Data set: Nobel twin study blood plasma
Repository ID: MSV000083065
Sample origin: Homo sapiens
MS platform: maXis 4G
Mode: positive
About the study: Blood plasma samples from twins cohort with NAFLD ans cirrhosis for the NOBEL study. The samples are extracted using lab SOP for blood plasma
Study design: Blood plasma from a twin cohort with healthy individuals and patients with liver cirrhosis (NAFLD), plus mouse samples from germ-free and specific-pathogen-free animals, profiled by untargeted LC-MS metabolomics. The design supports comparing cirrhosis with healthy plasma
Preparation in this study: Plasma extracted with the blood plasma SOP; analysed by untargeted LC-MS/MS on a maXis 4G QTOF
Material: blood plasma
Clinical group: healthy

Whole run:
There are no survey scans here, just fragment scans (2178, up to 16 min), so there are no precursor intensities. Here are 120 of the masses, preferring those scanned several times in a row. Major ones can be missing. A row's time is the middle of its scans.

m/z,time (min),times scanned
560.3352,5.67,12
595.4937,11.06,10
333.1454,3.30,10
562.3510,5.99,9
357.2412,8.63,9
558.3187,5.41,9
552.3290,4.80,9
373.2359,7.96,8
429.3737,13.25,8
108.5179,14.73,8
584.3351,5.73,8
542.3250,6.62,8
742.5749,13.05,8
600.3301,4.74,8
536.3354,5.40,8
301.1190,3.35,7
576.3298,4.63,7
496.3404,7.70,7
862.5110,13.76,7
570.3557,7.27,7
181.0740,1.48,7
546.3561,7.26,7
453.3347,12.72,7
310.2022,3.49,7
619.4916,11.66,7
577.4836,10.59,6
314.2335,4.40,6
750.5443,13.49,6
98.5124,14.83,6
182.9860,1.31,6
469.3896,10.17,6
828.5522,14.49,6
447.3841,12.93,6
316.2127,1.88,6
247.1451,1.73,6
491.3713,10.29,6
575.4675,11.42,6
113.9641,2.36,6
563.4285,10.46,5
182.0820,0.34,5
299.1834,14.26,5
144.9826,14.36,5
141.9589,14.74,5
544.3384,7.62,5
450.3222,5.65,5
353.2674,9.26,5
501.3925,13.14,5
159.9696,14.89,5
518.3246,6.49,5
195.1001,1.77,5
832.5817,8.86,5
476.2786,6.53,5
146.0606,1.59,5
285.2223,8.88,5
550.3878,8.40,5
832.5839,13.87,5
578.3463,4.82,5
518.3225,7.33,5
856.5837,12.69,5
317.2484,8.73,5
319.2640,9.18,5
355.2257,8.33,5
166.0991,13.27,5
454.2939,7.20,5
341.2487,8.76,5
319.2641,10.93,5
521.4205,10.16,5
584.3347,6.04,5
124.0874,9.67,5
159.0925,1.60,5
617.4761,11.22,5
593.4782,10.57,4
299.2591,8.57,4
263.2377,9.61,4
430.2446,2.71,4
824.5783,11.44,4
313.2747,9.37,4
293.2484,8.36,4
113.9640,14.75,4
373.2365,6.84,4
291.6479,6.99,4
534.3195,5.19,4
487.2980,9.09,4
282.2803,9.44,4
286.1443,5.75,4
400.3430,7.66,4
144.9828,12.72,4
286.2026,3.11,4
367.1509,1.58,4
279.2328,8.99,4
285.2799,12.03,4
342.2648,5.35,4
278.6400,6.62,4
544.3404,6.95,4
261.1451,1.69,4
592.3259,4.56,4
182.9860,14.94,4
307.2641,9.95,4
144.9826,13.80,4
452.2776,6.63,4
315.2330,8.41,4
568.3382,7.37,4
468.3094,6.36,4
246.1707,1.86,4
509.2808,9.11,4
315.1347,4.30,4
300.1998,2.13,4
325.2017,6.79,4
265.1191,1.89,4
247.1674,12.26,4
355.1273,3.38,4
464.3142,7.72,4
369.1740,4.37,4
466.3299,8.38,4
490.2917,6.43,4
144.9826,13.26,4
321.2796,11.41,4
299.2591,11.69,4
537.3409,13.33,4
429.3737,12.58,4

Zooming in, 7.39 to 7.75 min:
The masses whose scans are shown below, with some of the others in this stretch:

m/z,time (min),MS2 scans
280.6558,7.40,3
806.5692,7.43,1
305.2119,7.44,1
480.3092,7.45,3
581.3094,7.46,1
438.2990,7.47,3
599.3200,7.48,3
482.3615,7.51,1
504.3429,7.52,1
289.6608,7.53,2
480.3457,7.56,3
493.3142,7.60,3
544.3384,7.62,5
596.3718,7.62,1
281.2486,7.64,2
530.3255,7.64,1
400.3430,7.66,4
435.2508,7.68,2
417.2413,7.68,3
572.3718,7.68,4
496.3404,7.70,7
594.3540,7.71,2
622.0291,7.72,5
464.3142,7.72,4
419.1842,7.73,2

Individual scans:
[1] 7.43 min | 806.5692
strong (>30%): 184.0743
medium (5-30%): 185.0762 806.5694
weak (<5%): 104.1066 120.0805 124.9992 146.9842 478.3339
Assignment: C46H81NO8P+; most likely C46H80NO8P as [M+H]+. No structure assigned. Estimated probability 0.90. Class: Glycerophospholipids.
Fragment ions: 806.5694 precursor | 184.0743 C5H15NO4P+ | 104.1066 C5H14NO+

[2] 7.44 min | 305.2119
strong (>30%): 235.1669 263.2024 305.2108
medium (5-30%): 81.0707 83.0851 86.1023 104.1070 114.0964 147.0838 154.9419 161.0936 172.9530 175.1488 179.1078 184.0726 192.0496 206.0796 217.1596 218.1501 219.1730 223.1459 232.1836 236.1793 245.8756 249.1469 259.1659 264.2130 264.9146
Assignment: The ion is C19H29O3+. Estimated probability 0.96.
Fragment ions: 305.2108 precursor | 263.2024 C17H27O2+ loss of C2H2O | 236.1793 C15H24O2+• | 232.1836 C16H24O+• | 217.1596 C15H21O+ loss of C4H8O2 | 179.1078 C11H15O2+ | 175.1488 C13H19+ | 83.0851 C6H11+ | 81.0707 C6H9+
Possible structures for C19H28O3 [M+H]+ (probability): CC(C)C(=O)OC1C(C)(C)C2CCC(C)C23C=CC(=O)C13C, p=18% | something else, p=82%

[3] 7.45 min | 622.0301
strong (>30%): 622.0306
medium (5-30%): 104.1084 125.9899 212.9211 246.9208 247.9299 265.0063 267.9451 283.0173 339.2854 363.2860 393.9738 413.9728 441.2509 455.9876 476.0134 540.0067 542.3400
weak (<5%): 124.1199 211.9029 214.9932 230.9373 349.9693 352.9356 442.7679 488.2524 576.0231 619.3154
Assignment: Losses from the precursor: CH2O2 to 576.0231. Small ions: 104.1084 C5H14NO+. Often a marker: 104.1084 (choline); isomers are possible. No confident formula. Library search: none.

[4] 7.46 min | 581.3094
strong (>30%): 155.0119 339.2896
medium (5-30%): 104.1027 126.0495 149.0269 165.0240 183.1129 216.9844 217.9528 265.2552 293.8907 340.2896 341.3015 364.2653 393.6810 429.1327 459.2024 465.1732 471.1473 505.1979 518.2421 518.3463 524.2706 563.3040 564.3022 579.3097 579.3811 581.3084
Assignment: Probably LPI 18:1, C27H51O12P, as [M+H-H2O]+. Estimated probability 0.75.
Fragment ions: 581.3084 precursor | 563.3040 C27H48O10P+ loss of H2O | 459.2024 C18H36O11P+ | 339.2896 C21H39O3+ | 265.2552 C18H33O+ | 155.0119 C3H8O5P+

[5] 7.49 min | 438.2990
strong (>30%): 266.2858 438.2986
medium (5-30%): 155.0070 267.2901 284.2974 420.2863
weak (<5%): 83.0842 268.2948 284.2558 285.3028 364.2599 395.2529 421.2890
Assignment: A weak lead: LPE O-16:1, C21H44NO6P, [M+H]+. This scan alone may not settle the call. Estimated probability 0.52.
Fragment ions: 438.2986 precursor | 420.2863 C21H43NO5P+ loss of H2O | 364.2599 C18H39NO4P+ loss of C3H6O2 | 284.2974 C18H38NO+ | 266.2858 C18H36N+

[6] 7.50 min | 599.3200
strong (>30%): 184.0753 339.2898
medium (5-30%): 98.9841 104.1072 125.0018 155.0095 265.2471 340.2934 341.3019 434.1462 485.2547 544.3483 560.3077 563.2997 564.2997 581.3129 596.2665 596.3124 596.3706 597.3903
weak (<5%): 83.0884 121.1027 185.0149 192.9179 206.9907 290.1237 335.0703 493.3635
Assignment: Elutes with scan 4, and together they fit one molecule, C27H51O12P, as [M+H-H2O]+ there and [M+H]+ here. Going by this scan only: Losses from the precursor: H2O to 581.3129, 2 H2O to 563.2997. Small ions: 104.1072 C5H14NO+. Often a marker: 104.1072 (choline); isomers are possible. No confident formula. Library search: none.

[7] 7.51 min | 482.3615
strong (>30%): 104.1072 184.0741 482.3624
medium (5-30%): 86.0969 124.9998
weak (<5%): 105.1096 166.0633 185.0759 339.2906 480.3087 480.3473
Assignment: Probably LPC O-16:0, C24H52NO6P, as [M+H]+. Estimated probability 0.75.
Fragment ions: 482.3624 precursor | 184.0741 C5H15NO4P+ | 166.0633 C5H13NO3P+ | 124.9998 C2H6O4P+ | 104.1072 C5H14NO+ | 86.0969 C5H12N+

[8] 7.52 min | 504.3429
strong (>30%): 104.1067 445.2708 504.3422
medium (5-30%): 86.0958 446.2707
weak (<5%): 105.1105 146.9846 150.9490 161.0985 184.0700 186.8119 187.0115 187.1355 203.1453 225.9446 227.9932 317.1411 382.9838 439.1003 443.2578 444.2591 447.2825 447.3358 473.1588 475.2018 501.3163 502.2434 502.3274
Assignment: Appears at about the same time as scan 7, and together they fit one molecule, C24H52NO6P, as [M+H]+ there and [M+Na]+ here. A weak lead: LPC O-16:0, C24H52NO6P, [M+Na]+. Estimated probability 0.60.
Fragment ions: 504.3422 precursor | 447.2825 C21H45NaO6P+ loss of C3H7N | 445.2708 C21H43NaO6P+ loss of C3H9N | 146.9846 C4H4O4P+ | 104.1067 C5H14NO+ | 86.0958 C5H12N+

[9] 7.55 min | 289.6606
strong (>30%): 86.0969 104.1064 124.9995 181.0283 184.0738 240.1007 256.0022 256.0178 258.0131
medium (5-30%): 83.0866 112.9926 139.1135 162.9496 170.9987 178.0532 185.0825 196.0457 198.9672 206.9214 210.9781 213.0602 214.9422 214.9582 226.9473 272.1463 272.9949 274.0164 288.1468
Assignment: Small ions: 86.0969 C5H12N+, 83.0866 C6H11+. No confident formula. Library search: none.

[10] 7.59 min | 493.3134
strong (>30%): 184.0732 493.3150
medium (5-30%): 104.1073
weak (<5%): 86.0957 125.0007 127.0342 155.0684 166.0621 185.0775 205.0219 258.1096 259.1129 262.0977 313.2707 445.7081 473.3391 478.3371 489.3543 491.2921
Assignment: Small ions: 104.1073 C5H14NO+, 86.0957 C5H12N+. Often a marker: 104.1073 (choline); isomers are possible. No confident formula. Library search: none.

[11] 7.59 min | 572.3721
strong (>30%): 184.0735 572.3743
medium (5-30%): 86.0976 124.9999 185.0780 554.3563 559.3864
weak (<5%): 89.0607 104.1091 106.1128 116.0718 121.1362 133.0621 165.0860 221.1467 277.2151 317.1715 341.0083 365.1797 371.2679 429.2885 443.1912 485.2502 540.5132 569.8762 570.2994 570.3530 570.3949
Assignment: A weak lead: PC O-22:4, C30H54NO7P, [M+H]+. Estimated probability 0.59.
Fragment ions: 572.3743 precursor | 184.0735 C5H15NO4P+ | 124.9999 C2H6O4P+ | 86.0976 C5H12N+

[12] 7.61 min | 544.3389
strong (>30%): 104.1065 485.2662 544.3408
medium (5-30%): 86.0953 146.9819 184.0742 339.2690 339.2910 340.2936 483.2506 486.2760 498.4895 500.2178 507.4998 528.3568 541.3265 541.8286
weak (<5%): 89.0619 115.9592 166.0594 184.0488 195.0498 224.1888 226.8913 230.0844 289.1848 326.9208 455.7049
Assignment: Probably LPC 18:1, C26H52NO7P, as [M+Na]+. Estimated probability 0.75.
Fragment ions: 544.3408 precursor | 485.2662 C23H43NaO7P+ loss of C3H9N | 339.2910 C21H39O3+ | 146.9819 C2H5NaO4P+ | 104.1065 C5H14NO+

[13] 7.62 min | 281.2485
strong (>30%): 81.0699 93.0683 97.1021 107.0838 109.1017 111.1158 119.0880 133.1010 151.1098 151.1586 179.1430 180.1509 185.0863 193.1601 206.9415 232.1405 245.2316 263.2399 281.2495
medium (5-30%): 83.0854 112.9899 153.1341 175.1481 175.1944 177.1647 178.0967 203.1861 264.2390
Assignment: The ion is C18H33O2+. Some main peaks are unassigned, so the spectrum may be mixed.

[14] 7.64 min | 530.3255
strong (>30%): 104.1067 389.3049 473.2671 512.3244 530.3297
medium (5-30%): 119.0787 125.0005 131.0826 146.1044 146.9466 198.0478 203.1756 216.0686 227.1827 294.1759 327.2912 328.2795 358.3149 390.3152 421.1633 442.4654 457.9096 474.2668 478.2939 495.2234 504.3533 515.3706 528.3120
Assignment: Lipid: LPE 22:4 (C27H48NO7P, [M+H]+).
Fragment ions: 530.3297 precursor | 478.2939 C23H45NO7P+ loss of C4H4 | 473.2671 C24H42O7P+ loss of C3H7N | 390.3152 C21H45NO3P+ | 389.3049 C25H41O3+ | 327.2912 C20H39O3+

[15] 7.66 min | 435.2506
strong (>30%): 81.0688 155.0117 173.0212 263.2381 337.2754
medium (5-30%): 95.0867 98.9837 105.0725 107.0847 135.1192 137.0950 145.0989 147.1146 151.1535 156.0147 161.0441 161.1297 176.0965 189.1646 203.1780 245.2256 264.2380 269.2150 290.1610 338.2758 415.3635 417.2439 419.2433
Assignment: A weak lead: LPA 18:2, C21H39O7P, [M+H]+. Estimated probability 0.52.
Fragment ions: 417.2439 C21H38O6P+ loss of H2O | 337.2754 C21H37O3+ loss of H3PO4 | 263.2381 C18H31O+ | 245.2256 C18H29+ | 189.1646 C14H21+ | 173.0212 C3H10O6P+ | 155.0117 C3H8O5P+ | 107.0847 C8H11+ | 98.9837 H4O4P+ | 95.0867 C7H11+

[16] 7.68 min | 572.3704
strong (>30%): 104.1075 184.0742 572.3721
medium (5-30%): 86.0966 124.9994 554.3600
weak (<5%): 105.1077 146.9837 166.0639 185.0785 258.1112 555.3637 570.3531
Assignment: A weak lead: LPC 22:4, C30H54NO7P, [M+H]+. Estimated probability 0.52.
Fragment ions: 572.3721 precursor | 554.3600 C30H53NO6P+ loss of H2O | 184.0742 C5H15NO4P+ | 124.9994 C2H6O4P+ | 104.1075 C5H14NO+ | 86.0966 C5H12N+

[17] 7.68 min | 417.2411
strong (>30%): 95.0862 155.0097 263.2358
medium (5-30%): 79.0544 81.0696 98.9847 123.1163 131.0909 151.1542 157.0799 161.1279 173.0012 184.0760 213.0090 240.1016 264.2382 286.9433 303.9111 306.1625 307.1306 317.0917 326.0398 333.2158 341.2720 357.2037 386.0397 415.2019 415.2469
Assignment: Ion formula probably C21H38O6P+. This scan alone may not settle the call.

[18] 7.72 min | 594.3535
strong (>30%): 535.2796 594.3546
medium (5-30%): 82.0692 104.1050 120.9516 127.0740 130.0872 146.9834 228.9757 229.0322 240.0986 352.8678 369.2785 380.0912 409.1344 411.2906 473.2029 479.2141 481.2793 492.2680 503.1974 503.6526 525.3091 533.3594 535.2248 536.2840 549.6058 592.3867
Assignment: Elutes with scan 11, and the two masses fit one molecule, C30H54NO7P, as [M+H]+ there and [M+Na]+ here. That would make the ion C30H54NNaO7P+.

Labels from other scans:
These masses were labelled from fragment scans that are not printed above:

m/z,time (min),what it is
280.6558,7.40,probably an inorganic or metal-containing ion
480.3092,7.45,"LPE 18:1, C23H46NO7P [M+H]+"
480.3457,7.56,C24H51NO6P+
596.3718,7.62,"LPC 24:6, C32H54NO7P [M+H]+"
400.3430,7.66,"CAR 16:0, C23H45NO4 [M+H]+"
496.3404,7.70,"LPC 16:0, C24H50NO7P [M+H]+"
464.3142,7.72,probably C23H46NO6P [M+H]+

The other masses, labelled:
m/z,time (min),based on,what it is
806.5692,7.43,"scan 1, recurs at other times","probably C46H80NO8P [M+H]+ (perhaps background, or a peak's tail)"
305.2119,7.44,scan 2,C19H29O3+
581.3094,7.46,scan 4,"likely LPI 18:1, C27H51O12P [M+H-H2O]+"
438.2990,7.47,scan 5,"tentatively LPE O-16:1, C21H44NO6P [M+H]+"
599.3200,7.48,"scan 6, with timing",probably [M+H]+ of the molecule that gives 581.3094 (likely LPI 18:1)
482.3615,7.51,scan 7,"likely LPC O-16:0, C24H52NO6P [M+H]+"
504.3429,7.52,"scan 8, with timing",probably [M+Na]+ of the molecule that gives 482.3615 (likely LPC O-16:0)
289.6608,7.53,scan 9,no label
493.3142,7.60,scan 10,no label
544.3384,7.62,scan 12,"likely LPC 18:1, C26H52NO7P [M+Na]+"
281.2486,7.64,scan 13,probably C18H33O2+ (the spectrum may be mixed)
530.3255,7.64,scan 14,"LPE 22:4, C27H48NO7P [M+H]+"
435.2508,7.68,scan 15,"tentatively LPA 18:2, C21H39O7P [M+H]+"
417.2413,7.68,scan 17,tentatively C21H38O6P+
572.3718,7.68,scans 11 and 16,"tentatively PC O-22:4, C30H54NO7P [M+H]+"
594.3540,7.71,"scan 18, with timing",probably [M+Na]+ of the molecule that gives 572.3718 (tentatively PC O-22:4)
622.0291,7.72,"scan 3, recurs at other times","no label (perhaps background, or a peak's tail)"
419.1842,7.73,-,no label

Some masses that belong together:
- At 7.46 min, 2 masses probably come from one molecule, likely LPI 18:1 (C27H51O12P): 581.3094 [M+H-H2O]+ and 599.3200 [M+H]+.
- At 7.51 min, 2 masses probably come from one molecule, likely LPC O-16:0 (C24H52NO6P): 482.3615 [M+H]+ and 504.3429 [M+Na]+.
- At 7.68 min, 2 masses probably come from one molecule, tentatively PC O-22:4 (C30H54NO7P): 572.3718 [M+H]+ and 594.3540 [M+Na]+.